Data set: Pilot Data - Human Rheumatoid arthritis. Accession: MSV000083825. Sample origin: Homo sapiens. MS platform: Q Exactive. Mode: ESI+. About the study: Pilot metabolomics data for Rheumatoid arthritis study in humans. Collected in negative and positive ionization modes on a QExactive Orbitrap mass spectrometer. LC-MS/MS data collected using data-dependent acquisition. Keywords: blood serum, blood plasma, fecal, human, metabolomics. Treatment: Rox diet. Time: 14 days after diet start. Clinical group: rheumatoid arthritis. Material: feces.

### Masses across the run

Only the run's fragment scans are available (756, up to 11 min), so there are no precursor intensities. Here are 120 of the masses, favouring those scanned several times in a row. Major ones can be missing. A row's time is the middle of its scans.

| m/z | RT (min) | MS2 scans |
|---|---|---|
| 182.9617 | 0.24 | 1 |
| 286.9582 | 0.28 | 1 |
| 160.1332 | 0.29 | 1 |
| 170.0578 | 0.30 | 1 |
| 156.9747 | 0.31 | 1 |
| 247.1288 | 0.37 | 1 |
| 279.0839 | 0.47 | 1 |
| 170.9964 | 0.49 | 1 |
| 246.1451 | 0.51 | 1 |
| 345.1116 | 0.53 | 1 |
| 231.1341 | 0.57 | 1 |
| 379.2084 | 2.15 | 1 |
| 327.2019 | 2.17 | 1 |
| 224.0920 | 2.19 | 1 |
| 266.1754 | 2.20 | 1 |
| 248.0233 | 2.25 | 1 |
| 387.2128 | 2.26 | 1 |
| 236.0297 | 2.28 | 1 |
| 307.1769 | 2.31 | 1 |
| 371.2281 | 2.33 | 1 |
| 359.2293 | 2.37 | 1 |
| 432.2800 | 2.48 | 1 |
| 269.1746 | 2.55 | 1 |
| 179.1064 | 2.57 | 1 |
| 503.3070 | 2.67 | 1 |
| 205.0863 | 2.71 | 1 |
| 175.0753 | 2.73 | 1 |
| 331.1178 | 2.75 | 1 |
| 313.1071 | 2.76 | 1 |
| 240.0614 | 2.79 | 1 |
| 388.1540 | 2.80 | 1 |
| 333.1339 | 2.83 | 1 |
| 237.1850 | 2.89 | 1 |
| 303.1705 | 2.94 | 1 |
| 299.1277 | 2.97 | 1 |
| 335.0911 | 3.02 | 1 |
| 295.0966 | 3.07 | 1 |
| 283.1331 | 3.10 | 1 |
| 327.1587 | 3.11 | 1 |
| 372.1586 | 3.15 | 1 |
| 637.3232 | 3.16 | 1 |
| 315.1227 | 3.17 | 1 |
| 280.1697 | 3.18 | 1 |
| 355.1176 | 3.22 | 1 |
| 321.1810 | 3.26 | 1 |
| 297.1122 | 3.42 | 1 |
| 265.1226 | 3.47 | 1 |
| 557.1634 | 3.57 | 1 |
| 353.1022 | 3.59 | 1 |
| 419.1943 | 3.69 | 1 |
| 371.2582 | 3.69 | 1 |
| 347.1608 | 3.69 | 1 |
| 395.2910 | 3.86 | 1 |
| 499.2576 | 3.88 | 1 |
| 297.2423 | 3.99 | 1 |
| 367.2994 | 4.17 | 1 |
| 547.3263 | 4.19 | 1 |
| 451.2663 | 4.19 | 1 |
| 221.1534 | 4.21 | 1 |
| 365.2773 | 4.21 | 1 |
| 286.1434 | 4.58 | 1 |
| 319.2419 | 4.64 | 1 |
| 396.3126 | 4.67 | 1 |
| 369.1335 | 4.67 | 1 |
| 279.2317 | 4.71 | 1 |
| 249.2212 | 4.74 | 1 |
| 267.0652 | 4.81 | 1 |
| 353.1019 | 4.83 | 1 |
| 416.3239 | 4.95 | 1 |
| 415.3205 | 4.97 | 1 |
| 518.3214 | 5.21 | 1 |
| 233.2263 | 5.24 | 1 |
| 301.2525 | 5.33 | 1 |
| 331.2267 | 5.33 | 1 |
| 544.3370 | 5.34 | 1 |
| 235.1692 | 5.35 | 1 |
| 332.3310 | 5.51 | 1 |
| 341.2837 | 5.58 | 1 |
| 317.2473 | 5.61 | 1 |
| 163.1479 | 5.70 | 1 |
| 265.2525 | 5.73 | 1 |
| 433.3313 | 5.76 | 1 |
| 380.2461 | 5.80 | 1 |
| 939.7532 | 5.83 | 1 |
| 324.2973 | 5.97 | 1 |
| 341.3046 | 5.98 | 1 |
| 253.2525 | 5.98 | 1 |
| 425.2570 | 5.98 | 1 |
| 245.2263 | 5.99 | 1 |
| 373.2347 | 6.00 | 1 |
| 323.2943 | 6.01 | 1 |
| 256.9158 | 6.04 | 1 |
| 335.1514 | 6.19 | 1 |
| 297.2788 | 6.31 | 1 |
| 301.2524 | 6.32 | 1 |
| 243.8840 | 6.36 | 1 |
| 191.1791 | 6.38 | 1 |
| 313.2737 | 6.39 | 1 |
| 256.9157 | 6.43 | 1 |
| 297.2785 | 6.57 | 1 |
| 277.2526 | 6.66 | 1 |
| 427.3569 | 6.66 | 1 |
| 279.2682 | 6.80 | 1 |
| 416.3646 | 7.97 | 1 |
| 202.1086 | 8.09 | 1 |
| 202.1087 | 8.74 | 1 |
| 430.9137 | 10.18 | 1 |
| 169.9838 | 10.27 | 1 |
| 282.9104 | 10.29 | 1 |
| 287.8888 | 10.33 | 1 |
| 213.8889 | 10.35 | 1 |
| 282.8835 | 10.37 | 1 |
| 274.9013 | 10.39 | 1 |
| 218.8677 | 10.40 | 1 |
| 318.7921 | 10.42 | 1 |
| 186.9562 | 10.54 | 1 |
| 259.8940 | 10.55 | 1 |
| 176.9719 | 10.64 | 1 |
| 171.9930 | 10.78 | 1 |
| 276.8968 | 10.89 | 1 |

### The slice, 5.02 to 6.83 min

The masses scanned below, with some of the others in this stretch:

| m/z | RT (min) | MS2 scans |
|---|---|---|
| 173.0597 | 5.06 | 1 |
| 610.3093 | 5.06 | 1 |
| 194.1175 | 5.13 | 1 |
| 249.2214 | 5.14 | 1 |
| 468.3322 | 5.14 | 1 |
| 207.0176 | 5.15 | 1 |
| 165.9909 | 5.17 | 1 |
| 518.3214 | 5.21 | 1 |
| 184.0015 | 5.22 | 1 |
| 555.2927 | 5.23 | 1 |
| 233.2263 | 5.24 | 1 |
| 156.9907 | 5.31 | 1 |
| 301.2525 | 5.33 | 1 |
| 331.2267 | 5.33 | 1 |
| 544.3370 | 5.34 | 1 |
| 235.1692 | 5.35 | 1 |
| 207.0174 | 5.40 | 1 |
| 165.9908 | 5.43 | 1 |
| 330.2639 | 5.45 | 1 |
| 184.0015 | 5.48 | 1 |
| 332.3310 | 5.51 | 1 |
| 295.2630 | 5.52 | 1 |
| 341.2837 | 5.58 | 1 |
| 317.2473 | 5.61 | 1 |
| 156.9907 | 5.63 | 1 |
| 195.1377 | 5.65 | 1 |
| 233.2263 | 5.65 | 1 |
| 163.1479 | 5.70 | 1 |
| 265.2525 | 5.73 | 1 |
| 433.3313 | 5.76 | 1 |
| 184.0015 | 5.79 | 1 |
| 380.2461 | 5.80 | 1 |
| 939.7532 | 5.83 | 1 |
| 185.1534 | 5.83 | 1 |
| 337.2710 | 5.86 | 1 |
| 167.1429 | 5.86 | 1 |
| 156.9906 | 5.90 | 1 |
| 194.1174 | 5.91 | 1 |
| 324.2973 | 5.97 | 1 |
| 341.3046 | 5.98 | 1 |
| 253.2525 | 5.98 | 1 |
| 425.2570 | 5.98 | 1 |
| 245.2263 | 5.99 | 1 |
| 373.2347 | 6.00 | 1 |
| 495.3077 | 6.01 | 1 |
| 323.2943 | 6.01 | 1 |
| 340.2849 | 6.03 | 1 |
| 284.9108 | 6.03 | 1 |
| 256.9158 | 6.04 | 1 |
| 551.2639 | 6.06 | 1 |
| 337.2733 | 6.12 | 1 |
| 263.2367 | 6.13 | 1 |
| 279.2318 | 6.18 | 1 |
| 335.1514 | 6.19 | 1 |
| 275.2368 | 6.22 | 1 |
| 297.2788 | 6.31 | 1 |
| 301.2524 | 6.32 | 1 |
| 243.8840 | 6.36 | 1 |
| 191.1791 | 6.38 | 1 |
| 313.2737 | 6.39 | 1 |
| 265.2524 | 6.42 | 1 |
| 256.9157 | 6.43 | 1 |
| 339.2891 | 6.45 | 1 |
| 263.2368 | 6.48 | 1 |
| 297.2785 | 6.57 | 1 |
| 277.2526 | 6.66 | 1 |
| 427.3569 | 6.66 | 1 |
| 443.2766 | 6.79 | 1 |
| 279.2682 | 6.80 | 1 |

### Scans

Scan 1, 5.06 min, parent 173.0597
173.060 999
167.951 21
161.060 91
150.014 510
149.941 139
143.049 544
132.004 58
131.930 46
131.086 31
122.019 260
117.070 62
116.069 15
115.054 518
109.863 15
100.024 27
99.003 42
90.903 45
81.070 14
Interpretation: Best ion formula, uncertain: C11H9O2+. The call may need more than this one scan.
Peak assignments: 115.054 = C9H7+ loss of C2H2O2; 117.070 = C9H9+ loss of C2O2; 143.049 = C10H7O+ loss of CH2O; 173.060 = precursor

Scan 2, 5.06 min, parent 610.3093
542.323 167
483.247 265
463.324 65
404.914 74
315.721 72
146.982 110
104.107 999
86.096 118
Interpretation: By mass alone: 104.107 C5H14NO+, 86.096 C5H12N+.

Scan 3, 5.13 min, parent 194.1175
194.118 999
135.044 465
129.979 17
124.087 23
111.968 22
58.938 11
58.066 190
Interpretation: [M]+ of C11H16NO2; best candidate, uncertain: (4-carboxyphenyl)methyl-trimethylazanium, C[N+](C)(C)Cc1ccc(C(=O)O)cc1.
Ranked candidates for C11H16NO2 [M]+: (4-carboxyphenyl)methyl-trimethylazanium, C[N+](C)(C)Cc1ccc(C(=O)O)cc1: 0.58; (3-carboxyphenyl)methyl-trimethylazanium, C[N+](C)(C)Cc1cccc(C(=O)O)c1: 0.06; other: 0.36
Peak assignments: 58.066 = C3H8N+; 135.044 = C8H7O2+ loss of C3H9N; 194.118 = precursor

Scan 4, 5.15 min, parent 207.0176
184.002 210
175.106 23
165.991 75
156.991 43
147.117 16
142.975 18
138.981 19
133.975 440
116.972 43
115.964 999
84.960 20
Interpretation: Reads as inorganic or metal-containing ion. This scan alone may not settle the call.

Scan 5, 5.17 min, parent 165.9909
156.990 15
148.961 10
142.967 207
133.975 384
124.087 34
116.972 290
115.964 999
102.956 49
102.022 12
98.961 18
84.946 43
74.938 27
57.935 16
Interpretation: Reads as inorganic or metal-containing ion.

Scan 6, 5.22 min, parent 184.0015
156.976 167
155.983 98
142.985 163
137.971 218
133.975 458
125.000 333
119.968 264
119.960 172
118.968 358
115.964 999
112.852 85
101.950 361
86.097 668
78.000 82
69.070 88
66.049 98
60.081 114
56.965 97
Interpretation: Reads as inorganic or metal-containing ion.

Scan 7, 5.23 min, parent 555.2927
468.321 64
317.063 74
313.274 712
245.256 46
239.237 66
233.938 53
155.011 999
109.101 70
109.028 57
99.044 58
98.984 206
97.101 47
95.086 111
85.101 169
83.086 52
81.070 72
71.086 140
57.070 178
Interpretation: Probably LPI 16:0, C25H49O12P, as [M+H-H2O]+.
Peak assignments: 57.070 = C4H9+; 71.086 = C5H11+; 81.070 = C6H9+; 83.086 = C6H11+; 85.101 = C6H13+; 95.086 = C7H11+; 97.101 = C7H13+; 98.984 = H4O4P+; 99.044 = C5H7O2+; 109.028 = C6H5O2+; 109.101 = C8H13+; 155.011 = C3H8O5P+; 239.237 = C16H31O+; 313.274 = C19H37O3+; 317.063 = C9H18O10P+

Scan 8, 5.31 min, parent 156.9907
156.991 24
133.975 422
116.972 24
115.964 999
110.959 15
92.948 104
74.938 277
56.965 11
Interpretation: Reads as inorganic or metal-containing ion.

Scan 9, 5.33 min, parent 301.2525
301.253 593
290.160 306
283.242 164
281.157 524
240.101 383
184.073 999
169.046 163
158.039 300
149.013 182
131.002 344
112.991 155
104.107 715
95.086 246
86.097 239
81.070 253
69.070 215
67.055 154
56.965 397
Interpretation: Neutral losses: H2O to 283.242. By mass alone: 95.086 C7H11+, 86.097 C5H12N+, 81.070 C6H9+, 69.070 C5H9+, 67.055 C5H7+.

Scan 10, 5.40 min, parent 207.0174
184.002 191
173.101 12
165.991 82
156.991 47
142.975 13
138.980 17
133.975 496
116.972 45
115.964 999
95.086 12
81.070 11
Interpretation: Reads as inorganic or metal-containing ion. This scan alone may not settle the call.

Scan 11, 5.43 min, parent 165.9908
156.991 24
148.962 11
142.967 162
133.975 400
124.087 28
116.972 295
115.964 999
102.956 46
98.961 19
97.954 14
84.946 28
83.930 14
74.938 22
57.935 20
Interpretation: Reads as inorganic or metal-containing ion.

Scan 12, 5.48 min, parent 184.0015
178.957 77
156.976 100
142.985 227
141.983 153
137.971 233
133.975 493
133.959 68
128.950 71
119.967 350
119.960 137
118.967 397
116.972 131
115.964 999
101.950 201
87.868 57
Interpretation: Reads as inorganic or metal-containing ion.

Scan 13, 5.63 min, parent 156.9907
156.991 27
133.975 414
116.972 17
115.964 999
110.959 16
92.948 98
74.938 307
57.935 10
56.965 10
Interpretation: Reads as inorganic or metal-containing ion.

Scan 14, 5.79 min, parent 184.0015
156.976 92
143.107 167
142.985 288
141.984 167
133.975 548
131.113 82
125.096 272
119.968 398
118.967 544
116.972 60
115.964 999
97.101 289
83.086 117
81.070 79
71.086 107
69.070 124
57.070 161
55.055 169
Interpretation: Reads as inorganic or metal-containing ion.

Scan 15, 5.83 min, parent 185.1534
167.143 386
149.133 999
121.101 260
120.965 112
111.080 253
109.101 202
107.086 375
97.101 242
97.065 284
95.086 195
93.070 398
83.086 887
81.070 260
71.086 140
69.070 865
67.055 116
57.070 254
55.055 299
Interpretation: [M+H]+ of C11H20O2; probably delta-Undecalactone, CCCCCCC1CCCC(=O)O1 or a near isomer.
Ranked candidates: delta-Undecalactone, CCCCCCC1CCCC(=O)O1 as [M+H]+: 0.24; 11-hydroxyundecanoic acid, O=C(O)CCCCCCCCCCO as [M+H-H2O]+: 0.06; CCCCCCC1(C)CCC(=O)O1 as [M+H]+: 0.04; other: 0.66
Peak assignments: 55.055 = C4H7+; 57.070 = C4H9+; 67.055 = C5H7+; 69.070 = C5H9+; 71.086 = C5H11+; 81.070 = C6H9+; 83.086 = C6H11+; 93.070 = C7H9+; 95.086 = C7H11+ loss of C4H10O2; 97.065 = C6H9O+ loss of C5H12O; 97.101 = C7H13+ loss of C4H8O2; 107.086 = C8H11+; 109.101 = C8H13+ loss of C3H8O2; 111.080 = C7H11O+ loss of C4H10O; 121.101 = C9H13+; 149.133 = C11H17+ loss of 2 H2O; 167.143 = C11H19O+ loss of H2O

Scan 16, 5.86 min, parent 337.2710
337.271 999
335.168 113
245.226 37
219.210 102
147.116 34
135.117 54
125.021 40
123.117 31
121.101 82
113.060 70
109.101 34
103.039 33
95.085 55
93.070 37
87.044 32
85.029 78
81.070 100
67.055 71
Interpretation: By mass alone: 135.117 C10H15+, 123.117 C9H15+, 121.101 C9H13+, 113.060 C6H9O2+, 109.101 C8H13+, 103.039 C4H7O3+, 95.085 C7H11+, 93.070 C7H9+, 87.044 C4H7O2+, 85.029 C4H5O2+, 81.070 C6H9+, 67.055 C5H7+.

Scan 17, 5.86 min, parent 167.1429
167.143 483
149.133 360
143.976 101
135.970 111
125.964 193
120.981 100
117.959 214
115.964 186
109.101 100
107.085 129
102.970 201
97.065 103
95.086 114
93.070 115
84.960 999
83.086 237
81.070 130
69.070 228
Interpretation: Comes out with scan 15, and the two masses fit one molecule, C11H20O2, as [M+H]+ there and [M+H-H2O]+ here. The ion is then C11H19O+.

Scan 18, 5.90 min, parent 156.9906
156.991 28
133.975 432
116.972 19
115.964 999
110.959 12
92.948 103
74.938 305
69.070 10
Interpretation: Reads as inorganic or metal-containing ion.

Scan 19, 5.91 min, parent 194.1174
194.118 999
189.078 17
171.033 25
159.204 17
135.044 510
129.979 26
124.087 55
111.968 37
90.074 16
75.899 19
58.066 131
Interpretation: Best ion formula, uncertain: C11H16NO2+. The call may need more than this one scan.
Ranked candidates for C11H16NO2 [M]+: (4-carboxyphenyl)methyl-trimethylazanium, C[N+](C)(C)Cc1ccc(C(=O)O)cc1: 0.41; (3-carboxyphenyl)methyl-trimethylazanium, C[N+](C)(C)Cc1cccc(C(=O)O)c1: 0.04; other: 0.55
Peak assignments: 58.066 = C3H8N+; 135.044 = C8H7O2+ loss of C3H9N; 194.118 = precursor

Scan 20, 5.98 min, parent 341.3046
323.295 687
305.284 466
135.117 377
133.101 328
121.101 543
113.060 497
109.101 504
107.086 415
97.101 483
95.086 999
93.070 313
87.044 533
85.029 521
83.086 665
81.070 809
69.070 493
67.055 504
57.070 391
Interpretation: Likely formula C21H40O3 ([M+H]+, ion C21H41O3+).
Peak assignments: 57.070 = C4H9+; 67.055 = C5H7+; 69.070 = C5H9+; 81.070 = C6H9+; 83.086 = C6H11+; 85.029 = C4H5O2+; 87.044 = C4H7O2+; 93.070 = C7H9+; 95.086 = C7H11+; 97.101 = C7H13+; 107.086 = C8H11+; 109.101 = C8H13+; 113.060 = C6H9O2+; 121.101 = C9H13+; 133.101 = C10H13+; 135.117 = C10H15+; 305.284 = C21H37O+ loss of 2 H2O; 323.295 = C21H39O2+ loss of H2O

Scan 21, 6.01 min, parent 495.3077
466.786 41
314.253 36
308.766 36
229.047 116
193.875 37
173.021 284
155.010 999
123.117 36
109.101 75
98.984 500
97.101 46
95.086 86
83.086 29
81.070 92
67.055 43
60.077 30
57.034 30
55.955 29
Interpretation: Likely formula C24H47O8P ([M+H]+, ion C24H48O8P+). Class: Glycerophospholipids.
Peak assignments: 67.055 = C5H7+; 81.070 = C6H9+; 95.086 = C7H11+; 97.101 = C7H13+; 98.984 = H4O4P+; 109.101 = C8H13+; 155.010 = C3H8O5P+; 173.021 = C3H10O6P+; 229.047 = C6H14O7P+

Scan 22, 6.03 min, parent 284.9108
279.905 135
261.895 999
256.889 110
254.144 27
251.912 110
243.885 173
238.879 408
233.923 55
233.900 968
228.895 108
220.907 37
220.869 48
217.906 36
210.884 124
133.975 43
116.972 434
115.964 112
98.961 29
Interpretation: Reads as inorganic or metal-containing ion.

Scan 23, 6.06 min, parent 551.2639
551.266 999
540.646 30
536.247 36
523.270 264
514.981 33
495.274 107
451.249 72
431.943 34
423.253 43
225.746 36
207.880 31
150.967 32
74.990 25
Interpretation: Neutral losses: CO to 523.270. Candidate ion formulas, none certain: C32H39O8+, score 0.53; C27H44NaO8S+, score 0.22. Assuming C32H39O8+: peaks explained: 523.270 C31H39O7+, 495.274 C30H39O6+, 451.249 C28H35O5+, 423.253 C27H35O4+.

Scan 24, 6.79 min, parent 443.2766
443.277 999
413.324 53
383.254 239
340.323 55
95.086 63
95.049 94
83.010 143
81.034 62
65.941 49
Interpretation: Likely formula C25H40O5 ([M+Na]+, ion C25H40NaO5+).

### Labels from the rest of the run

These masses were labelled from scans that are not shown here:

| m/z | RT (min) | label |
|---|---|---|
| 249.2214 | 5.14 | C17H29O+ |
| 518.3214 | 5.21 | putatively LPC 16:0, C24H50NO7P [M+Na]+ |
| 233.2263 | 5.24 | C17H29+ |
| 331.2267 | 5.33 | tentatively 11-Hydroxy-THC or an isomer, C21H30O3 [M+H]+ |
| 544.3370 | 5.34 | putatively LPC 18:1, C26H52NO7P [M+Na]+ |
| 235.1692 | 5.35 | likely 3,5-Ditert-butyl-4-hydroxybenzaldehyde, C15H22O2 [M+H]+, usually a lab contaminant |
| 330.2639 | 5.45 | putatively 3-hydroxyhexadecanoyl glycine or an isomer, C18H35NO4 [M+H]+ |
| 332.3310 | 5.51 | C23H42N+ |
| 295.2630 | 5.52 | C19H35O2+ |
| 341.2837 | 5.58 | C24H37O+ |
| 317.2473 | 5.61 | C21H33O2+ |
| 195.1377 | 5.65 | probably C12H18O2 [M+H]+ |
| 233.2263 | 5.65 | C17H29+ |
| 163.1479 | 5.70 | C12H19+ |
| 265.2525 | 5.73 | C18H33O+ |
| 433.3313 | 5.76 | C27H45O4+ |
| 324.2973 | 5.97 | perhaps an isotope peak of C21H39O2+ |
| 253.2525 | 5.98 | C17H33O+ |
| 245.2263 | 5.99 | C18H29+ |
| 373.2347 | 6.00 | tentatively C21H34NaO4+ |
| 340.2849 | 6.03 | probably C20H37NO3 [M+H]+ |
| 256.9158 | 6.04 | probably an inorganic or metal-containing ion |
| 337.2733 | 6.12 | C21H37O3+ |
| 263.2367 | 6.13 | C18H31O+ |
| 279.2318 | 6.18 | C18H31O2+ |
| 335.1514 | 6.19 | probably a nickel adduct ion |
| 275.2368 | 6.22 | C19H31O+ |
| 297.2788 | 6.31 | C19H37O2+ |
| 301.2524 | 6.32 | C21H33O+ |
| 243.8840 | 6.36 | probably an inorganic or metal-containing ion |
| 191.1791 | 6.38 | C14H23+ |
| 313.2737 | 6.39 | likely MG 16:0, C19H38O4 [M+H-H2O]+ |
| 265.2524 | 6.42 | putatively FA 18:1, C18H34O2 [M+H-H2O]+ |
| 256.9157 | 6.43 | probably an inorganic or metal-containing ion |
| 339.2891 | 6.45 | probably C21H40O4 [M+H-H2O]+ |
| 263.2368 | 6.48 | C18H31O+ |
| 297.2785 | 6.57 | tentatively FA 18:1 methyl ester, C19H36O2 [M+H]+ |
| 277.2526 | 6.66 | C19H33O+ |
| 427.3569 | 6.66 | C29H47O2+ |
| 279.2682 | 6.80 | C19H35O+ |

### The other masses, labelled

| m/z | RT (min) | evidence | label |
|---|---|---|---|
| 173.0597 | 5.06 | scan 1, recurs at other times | tentatively C11H9O2+ (perhaps background, or a peak's tail) |
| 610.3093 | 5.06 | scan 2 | unassigned |
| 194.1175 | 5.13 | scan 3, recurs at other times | tentatively (4-carboxyphenyl)methyl-trimethylazanium, C11H16NO2 [M]+, usually a lab contaminant (perhaps background, or a peak's tail) |
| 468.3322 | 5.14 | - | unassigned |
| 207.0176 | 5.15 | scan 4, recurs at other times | probably an inorganic or metal-containing ion (perhaps background, or a peak's tail) |
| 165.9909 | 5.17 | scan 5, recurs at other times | probably an inorganic or metal-containing ion (perhaps background, or a peak's tail) |
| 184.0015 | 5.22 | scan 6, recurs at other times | probably an inorganic or metal-containing ion (perhaps background, or a peak's tail) |
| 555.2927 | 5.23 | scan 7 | likely LPI 16:0, C25H49O12P [M+H-H2O]+ |
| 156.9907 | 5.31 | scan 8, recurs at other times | probably an inorganic or metal-containing ion (perhaps background, or a peak's tail) |
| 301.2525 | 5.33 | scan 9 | unassigned |
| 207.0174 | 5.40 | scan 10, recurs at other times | probably an inorganic or metal-containing ion (perhaps background, or a peak's tail) |
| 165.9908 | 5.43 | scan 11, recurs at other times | probably an inorganic or metal-containing ion (perhaps background, or a peak's tail) |
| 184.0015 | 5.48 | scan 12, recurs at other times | probably an inorganic or metal-containing ion (perhaps background, or a peak's tail) |
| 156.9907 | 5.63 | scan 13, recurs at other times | probably an inorganic or metal-containing ion (perhaps background, or a peak's tail) |
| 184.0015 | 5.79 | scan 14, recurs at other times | probably an inorganic or metal-containing ion (perhaps background, or a peak's tail) |
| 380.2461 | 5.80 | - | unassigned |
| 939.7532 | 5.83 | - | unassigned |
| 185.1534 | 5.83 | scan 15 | likely delta-Undecalactone or an isomer, C11H20O2 [M+H]+ |
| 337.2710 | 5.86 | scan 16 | unassigned |
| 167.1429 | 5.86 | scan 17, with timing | probably [M+H-H2O]+ of the molecule that gives 185.1534 (likely delta-Undecalactone or an isomer) |
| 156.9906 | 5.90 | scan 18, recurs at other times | probably an inorganic or metal-containing ion (perhaps background, or a peak's tail) |
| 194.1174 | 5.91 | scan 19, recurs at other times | tentatively C11H16NO2+ (perhaps background, or a peak's tail) |
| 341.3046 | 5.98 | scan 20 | probably C21H40O3 [M+H]+ |
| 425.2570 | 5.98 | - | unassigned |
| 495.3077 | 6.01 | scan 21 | probably C24H47O8P [M+H]+ |
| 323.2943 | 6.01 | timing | probably [M+H-H2O]+ of the molecule that gives 341.3046 (C21H40O3) |
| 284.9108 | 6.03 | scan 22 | probably an inorganic or metal-containing ion |
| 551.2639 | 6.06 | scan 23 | unassigned |
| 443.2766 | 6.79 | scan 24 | probably C25H40O5 [M+Na]+ |

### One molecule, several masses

- At 5.83 min, 2 masses probably come from one molecule, likely delta-Undecalactone or an isomer (C11H20O2): 185.1534 [M+H]+ and 167.1429 [M+H-H2O]+.
- At 5.98 min, 2 masses probably come from one molecule, C21H40O3: 341.3046 [M+H]+ and 323.2943 [M+H-H2O]+.